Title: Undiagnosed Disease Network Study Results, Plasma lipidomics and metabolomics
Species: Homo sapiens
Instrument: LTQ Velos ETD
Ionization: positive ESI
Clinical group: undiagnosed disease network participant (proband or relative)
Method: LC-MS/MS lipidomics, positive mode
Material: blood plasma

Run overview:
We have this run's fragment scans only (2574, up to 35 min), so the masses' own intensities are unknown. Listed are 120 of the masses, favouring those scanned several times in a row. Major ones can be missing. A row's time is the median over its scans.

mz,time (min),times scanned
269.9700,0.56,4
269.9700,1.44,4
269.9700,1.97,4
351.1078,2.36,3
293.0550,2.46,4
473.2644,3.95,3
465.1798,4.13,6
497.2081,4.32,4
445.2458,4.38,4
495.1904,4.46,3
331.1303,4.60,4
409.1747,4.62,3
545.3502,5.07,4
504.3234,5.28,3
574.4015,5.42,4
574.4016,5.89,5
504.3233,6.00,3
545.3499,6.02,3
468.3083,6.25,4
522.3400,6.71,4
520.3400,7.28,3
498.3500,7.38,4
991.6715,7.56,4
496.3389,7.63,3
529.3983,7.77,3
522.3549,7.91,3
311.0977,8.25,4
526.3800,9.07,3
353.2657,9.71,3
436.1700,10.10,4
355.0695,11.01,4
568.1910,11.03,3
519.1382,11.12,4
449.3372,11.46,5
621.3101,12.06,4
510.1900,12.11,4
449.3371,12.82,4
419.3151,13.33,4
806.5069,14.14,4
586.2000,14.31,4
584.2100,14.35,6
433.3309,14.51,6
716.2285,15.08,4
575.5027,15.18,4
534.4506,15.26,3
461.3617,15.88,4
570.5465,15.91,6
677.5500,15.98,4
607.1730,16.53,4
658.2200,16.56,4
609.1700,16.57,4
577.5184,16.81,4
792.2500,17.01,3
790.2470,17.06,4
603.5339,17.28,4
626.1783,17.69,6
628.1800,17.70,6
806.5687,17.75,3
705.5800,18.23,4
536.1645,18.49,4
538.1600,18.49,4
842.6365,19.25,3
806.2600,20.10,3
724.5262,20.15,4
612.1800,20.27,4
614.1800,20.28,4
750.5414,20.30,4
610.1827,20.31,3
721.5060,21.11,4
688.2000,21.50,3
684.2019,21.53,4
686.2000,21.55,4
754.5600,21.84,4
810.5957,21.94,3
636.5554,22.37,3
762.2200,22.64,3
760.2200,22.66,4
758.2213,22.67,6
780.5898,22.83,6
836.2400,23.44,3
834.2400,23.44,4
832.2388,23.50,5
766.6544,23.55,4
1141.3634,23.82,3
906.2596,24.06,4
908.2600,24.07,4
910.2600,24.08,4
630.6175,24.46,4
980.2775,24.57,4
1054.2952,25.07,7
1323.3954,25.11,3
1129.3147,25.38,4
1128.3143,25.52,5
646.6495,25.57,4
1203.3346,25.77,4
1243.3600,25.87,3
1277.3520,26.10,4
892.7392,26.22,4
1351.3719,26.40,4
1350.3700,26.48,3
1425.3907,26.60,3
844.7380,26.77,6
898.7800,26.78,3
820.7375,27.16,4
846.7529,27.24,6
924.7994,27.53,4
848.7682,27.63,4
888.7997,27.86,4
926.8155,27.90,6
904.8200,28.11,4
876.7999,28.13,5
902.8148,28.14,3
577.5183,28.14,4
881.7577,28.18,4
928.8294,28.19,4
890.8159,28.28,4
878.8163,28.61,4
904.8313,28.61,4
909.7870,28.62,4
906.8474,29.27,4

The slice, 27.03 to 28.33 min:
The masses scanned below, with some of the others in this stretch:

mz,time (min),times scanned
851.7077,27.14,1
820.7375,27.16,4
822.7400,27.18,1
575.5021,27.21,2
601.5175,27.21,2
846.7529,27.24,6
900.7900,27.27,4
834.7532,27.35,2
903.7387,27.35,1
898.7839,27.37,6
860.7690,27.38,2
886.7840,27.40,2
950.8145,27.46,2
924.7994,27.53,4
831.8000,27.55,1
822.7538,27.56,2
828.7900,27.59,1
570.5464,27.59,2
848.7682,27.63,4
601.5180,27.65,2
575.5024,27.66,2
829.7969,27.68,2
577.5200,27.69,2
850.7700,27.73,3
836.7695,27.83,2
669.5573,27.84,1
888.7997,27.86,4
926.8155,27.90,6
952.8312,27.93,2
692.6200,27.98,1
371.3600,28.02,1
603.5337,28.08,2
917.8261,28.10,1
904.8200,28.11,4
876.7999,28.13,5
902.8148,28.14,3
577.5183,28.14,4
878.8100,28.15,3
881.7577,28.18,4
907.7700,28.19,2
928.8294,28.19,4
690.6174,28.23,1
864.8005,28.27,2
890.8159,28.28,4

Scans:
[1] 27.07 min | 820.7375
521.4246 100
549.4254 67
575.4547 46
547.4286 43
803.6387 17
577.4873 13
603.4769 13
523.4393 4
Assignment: Composition C51H98NO6+; not identified further. A better scan would help confirm this. Some main peaks are unassigned, so the spectrum may be mixed.

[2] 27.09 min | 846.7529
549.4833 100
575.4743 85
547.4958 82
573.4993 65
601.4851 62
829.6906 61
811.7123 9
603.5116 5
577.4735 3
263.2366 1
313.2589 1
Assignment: Ion formula probably C53H100NO6+.

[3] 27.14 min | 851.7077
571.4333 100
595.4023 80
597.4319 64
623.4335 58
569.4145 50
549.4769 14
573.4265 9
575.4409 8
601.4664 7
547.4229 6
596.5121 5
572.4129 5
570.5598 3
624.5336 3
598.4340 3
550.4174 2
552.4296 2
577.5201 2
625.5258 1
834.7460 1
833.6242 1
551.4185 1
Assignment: Composition C53H96NaO6+; not identified further. A better scan would help confirm this.

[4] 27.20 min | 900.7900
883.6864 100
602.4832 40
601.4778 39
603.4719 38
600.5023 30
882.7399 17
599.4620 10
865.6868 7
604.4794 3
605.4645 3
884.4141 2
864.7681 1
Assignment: Ion formula probably C57H104NO6+. The selected precursor is its M+2 isotope peak.

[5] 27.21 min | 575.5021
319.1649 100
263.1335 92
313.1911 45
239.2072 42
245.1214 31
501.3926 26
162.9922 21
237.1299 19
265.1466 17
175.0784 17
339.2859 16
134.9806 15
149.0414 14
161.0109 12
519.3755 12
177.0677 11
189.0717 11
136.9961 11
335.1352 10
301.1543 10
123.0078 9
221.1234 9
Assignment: Composition C37H67O4+; not identified further. A better scan would help confirm this. Some main peaks are unassigned, so the spectrum may be mixed.

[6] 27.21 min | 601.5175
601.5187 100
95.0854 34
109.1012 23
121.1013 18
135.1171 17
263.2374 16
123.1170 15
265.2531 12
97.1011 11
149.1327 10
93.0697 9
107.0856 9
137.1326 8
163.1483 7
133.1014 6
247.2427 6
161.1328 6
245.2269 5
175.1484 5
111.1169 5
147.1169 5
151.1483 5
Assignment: Peaks explained: 121.1013 C9H13+, 109.1012 C8H13+, 95.0854 C7H11+. Likely formula C39H70O5 ([M+H-H2O]+, ion C39H69O4+). (p = 0.85)

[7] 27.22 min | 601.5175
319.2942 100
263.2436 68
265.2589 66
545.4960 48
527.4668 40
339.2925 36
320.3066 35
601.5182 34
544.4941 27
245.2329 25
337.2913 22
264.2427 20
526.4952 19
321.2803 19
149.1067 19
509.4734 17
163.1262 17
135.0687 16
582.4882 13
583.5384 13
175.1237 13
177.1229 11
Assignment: Ion formula probably C39H69O4+. Some main peaks are unassigned, so the spectrum may be mixed.

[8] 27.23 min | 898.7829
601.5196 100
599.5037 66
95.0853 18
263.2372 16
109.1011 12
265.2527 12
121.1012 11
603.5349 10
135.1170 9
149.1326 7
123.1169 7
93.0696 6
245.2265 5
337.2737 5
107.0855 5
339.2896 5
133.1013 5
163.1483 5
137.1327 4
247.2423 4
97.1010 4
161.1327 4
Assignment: Peaks explained: 601.5196 C39H69O4+, 599.5037 C39H67O4+, 95.0853 C7H11+. [M+NH4]+ of TG 54:5, C57H100O6 (rule-based lipid annotation).

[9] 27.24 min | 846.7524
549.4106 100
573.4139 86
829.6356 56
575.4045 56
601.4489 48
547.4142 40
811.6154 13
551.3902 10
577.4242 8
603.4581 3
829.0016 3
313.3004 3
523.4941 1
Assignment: Composition C53H100NO6+; not identified further. A better scan would help confirm this. Some main peaks are unassigned, so the spectrum may be mixed.

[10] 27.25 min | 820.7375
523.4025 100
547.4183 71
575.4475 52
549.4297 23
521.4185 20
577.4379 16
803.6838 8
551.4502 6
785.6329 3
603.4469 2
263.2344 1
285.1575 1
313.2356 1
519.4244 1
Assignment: Ion formula probably C51H98NO6+. A better scan would help confirm this. Some main peaks are unassigned, so the spectrum may be mixed.

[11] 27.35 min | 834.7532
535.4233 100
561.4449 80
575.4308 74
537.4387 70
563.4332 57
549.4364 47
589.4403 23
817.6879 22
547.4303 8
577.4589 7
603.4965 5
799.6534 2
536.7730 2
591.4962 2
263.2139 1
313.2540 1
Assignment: Composition C52H100NO6+; not identified further. A better scan would help confirm this. Some main peaks are unassigned, so the spectrum may be mixed.

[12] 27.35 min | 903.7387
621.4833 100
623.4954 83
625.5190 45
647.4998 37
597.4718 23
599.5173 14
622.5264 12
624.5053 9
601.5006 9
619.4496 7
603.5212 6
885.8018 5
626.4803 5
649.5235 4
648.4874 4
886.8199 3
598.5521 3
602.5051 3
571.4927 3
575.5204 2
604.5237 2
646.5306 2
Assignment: Comes out with scan 8, and the two masses fit one molecule, C57H100O6, as [M+NH4]+ there and [M+Na]+ here. So this ion is probably C57H100NaO6+.

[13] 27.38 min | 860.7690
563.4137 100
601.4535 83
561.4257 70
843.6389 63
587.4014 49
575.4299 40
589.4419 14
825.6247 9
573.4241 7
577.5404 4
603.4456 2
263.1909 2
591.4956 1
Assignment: Composition C54H102NO6+; not identified further. A better scan would help confirm this. Some main peaks are unassigned, so the spectrum may be mixed.

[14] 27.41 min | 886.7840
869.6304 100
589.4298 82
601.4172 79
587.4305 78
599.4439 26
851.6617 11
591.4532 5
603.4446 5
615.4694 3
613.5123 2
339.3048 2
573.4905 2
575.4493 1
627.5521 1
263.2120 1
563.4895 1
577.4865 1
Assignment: Ion formula probably C56H104NO6+. A better scan would help confirm this. Some main peaks are unassigned, so the spectrum may be mixed.

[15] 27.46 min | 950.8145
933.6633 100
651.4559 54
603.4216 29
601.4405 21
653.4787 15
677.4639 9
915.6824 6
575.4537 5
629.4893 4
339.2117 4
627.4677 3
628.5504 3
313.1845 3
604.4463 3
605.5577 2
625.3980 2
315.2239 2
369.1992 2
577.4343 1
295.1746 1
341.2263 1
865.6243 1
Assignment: Ion formula probably C61H108NO6+. A better scan would help confirm this. Some main peaks are unassigned, so the spectrum may be mixed.

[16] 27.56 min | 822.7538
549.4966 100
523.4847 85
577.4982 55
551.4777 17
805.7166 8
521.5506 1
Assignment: Ion formula probably C51H100NO6+.

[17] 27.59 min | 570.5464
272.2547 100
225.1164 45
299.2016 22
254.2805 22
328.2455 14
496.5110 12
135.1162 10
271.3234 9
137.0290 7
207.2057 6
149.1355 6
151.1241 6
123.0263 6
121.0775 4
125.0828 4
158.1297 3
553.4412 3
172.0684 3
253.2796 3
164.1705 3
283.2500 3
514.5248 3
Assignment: Ion formula probably C35H72NO4+. A better scan would help confirm this. Some main peaks are unassigned, so the spectrum may be mixed.

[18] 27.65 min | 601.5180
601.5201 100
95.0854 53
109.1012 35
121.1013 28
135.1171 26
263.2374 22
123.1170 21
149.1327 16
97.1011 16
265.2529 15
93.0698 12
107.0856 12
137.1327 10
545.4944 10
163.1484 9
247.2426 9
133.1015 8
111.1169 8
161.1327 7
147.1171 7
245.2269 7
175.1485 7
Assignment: Peaks explained: 121.1013 C9H13+, 109.1012 C8H13+, 95.0854 C7H11+. Ion formula probably C39H69O4+. (p = 0.85)

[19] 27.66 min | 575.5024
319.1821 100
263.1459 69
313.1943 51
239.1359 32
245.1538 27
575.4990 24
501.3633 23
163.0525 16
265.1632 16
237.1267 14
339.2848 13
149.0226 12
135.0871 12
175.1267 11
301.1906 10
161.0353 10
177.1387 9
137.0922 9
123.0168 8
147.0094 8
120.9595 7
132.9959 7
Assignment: Composition C37H67O4+; not identified further. A better scan would help confirm this. Some main peaks are unassigned, so the spectrum may be mixed.

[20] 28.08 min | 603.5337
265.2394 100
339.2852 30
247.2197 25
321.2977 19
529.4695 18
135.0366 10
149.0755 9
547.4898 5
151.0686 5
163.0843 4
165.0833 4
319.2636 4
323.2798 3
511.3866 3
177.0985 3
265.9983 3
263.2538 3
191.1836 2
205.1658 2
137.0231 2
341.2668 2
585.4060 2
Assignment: Composition C39H71O4+; not identified further. A better scan would help confirm this. Some main peaks are unassigned, so the spectrum may be mixed.

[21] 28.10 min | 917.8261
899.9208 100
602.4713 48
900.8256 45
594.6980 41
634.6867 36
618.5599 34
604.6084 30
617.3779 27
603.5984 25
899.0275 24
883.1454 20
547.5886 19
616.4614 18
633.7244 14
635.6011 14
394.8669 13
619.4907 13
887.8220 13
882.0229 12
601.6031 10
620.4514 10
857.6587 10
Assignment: Ion formula probably C57H109N2O6+. A better scan would help confirm this.

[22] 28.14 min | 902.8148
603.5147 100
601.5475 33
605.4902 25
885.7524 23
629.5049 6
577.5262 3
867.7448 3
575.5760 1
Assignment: Ion formula probably C57H108NO6+. A better scan would help confirm this. Some main peaks are unassigned, so the spectrum may be mixed.

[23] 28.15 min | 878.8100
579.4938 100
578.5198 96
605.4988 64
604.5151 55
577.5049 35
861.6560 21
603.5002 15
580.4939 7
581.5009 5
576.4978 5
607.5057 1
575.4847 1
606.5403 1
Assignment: Ion formula probably C55H106NO6+. The selected precursor is its M+2 isotope peak.

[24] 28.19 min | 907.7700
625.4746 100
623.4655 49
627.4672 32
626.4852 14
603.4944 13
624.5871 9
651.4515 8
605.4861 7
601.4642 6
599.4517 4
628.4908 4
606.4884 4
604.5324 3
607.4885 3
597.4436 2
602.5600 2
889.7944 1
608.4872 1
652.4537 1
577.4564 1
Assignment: Composition C57H104NaO6+; not identified further. A better scan would help confirm this.

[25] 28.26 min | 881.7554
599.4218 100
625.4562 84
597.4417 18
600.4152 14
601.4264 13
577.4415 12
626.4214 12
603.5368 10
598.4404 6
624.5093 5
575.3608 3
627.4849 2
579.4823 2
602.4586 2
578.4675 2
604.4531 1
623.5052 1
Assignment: Composition C55H102NaO6+; not identified further. A better scan would help confirm this. Some main peaks are unassigned, so the spectrum may be mixed.

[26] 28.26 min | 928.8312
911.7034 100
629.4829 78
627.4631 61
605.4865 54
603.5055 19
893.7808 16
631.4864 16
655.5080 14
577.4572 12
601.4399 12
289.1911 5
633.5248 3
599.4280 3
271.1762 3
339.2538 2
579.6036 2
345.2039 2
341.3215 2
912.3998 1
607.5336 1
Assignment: Ion formula probably C59H110NO6+. Some main peaks are unassigned, so the spectrum may be mixed.

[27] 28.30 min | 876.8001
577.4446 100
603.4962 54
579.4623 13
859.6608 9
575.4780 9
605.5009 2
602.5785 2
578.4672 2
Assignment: Ion formula probably C55H106NO6+. A better scan would help confirm this. Some main peaks are unassigned, so the spectrum may be mixed.

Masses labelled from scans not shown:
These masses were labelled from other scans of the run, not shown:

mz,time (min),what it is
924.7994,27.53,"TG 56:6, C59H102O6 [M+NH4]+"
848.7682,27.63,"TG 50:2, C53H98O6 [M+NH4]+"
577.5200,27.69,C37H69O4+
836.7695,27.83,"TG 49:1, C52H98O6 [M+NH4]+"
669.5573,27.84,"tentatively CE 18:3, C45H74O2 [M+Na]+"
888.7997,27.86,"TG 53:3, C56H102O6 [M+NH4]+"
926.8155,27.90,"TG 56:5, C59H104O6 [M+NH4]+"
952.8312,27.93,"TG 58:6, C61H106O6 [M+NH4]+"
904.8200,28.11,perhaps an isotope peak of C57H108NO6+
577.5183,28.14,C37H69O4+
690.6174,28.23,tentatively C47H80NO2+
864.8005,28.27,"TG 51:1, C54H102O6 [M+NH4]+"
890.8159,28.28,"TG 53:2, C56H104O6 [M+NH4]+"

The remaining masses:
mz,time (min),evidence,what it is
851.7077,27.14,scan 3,probably C53H96NaO6+
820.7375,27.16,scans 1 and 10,probably C51H98NO6+ (the spectrum may be mixed)
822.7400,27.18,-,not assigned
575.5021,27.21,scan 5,probably C37H67O4+ (the spectrum may be mixed)
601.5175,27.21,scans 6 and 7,probably C39H70O5 [M+H-H2O]+
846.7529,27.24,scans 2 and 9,tentatively C53H100NO6+
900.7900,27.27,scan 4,perhaps an isotope peak of C57H104NO6+
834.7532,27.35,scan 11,probably C52H100NO6+ (the spectrum may be mixed)
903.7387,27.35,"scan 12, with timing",probably [M+Na]+ of the molecule that gives 898.7839 (TG 54:5)
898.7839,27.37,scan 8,"TG 54:5, C57H100O6 [M+NH4]+"
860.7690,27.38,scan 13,probably C54H102NO6+ (the spectrum may be mixed)
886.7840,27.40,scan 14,tentatively C56H104NO6+ (the spectrum may be mixed)
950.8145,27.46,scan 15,tentatively C61H108NO6+ (the spectrum may be mixed)
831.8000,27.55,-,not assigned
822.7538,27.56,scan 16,tentatively C51H100NO6+
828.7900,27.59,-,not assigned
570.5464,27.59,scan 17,tentatively C35H72NO4+ (the spectrum may be mixed)
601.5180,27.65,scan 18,tentatively C39H69O4+
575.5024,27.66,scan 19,probably C37H67O4+ (the spectrum may be mixed)
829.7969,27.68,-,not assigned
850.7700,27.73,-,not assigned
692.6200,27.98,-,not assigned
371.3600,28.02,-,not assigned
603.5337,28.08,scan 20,probably C39H71O4+ (the spectrum may be mixed)
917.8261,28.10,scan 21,tentatively C57H109N2O6+
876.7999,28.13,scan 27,tentatively C55H106NO6+ (the spectrum may be mixed)
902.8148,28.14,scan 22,tentatively C57H108NO6+ (the spectrum may be mixed)
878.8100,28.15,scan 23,perhaps an isotope peak of C55H106NO6+
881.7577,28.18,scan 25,probably C55H102NaO6+ (the spectrum may be mixed)
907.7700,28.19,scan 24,probably C57H104NaO6+
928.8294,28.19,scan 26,tentatively C59H110NO6+ (the spectrum may be mixed)

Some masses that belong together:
- At 27.37 min, 2 masses probably come from one molecule, TG 54:5 (C57H100O6): 898.7839 [M+NH4]+ and 903.7387 [M+Na]+.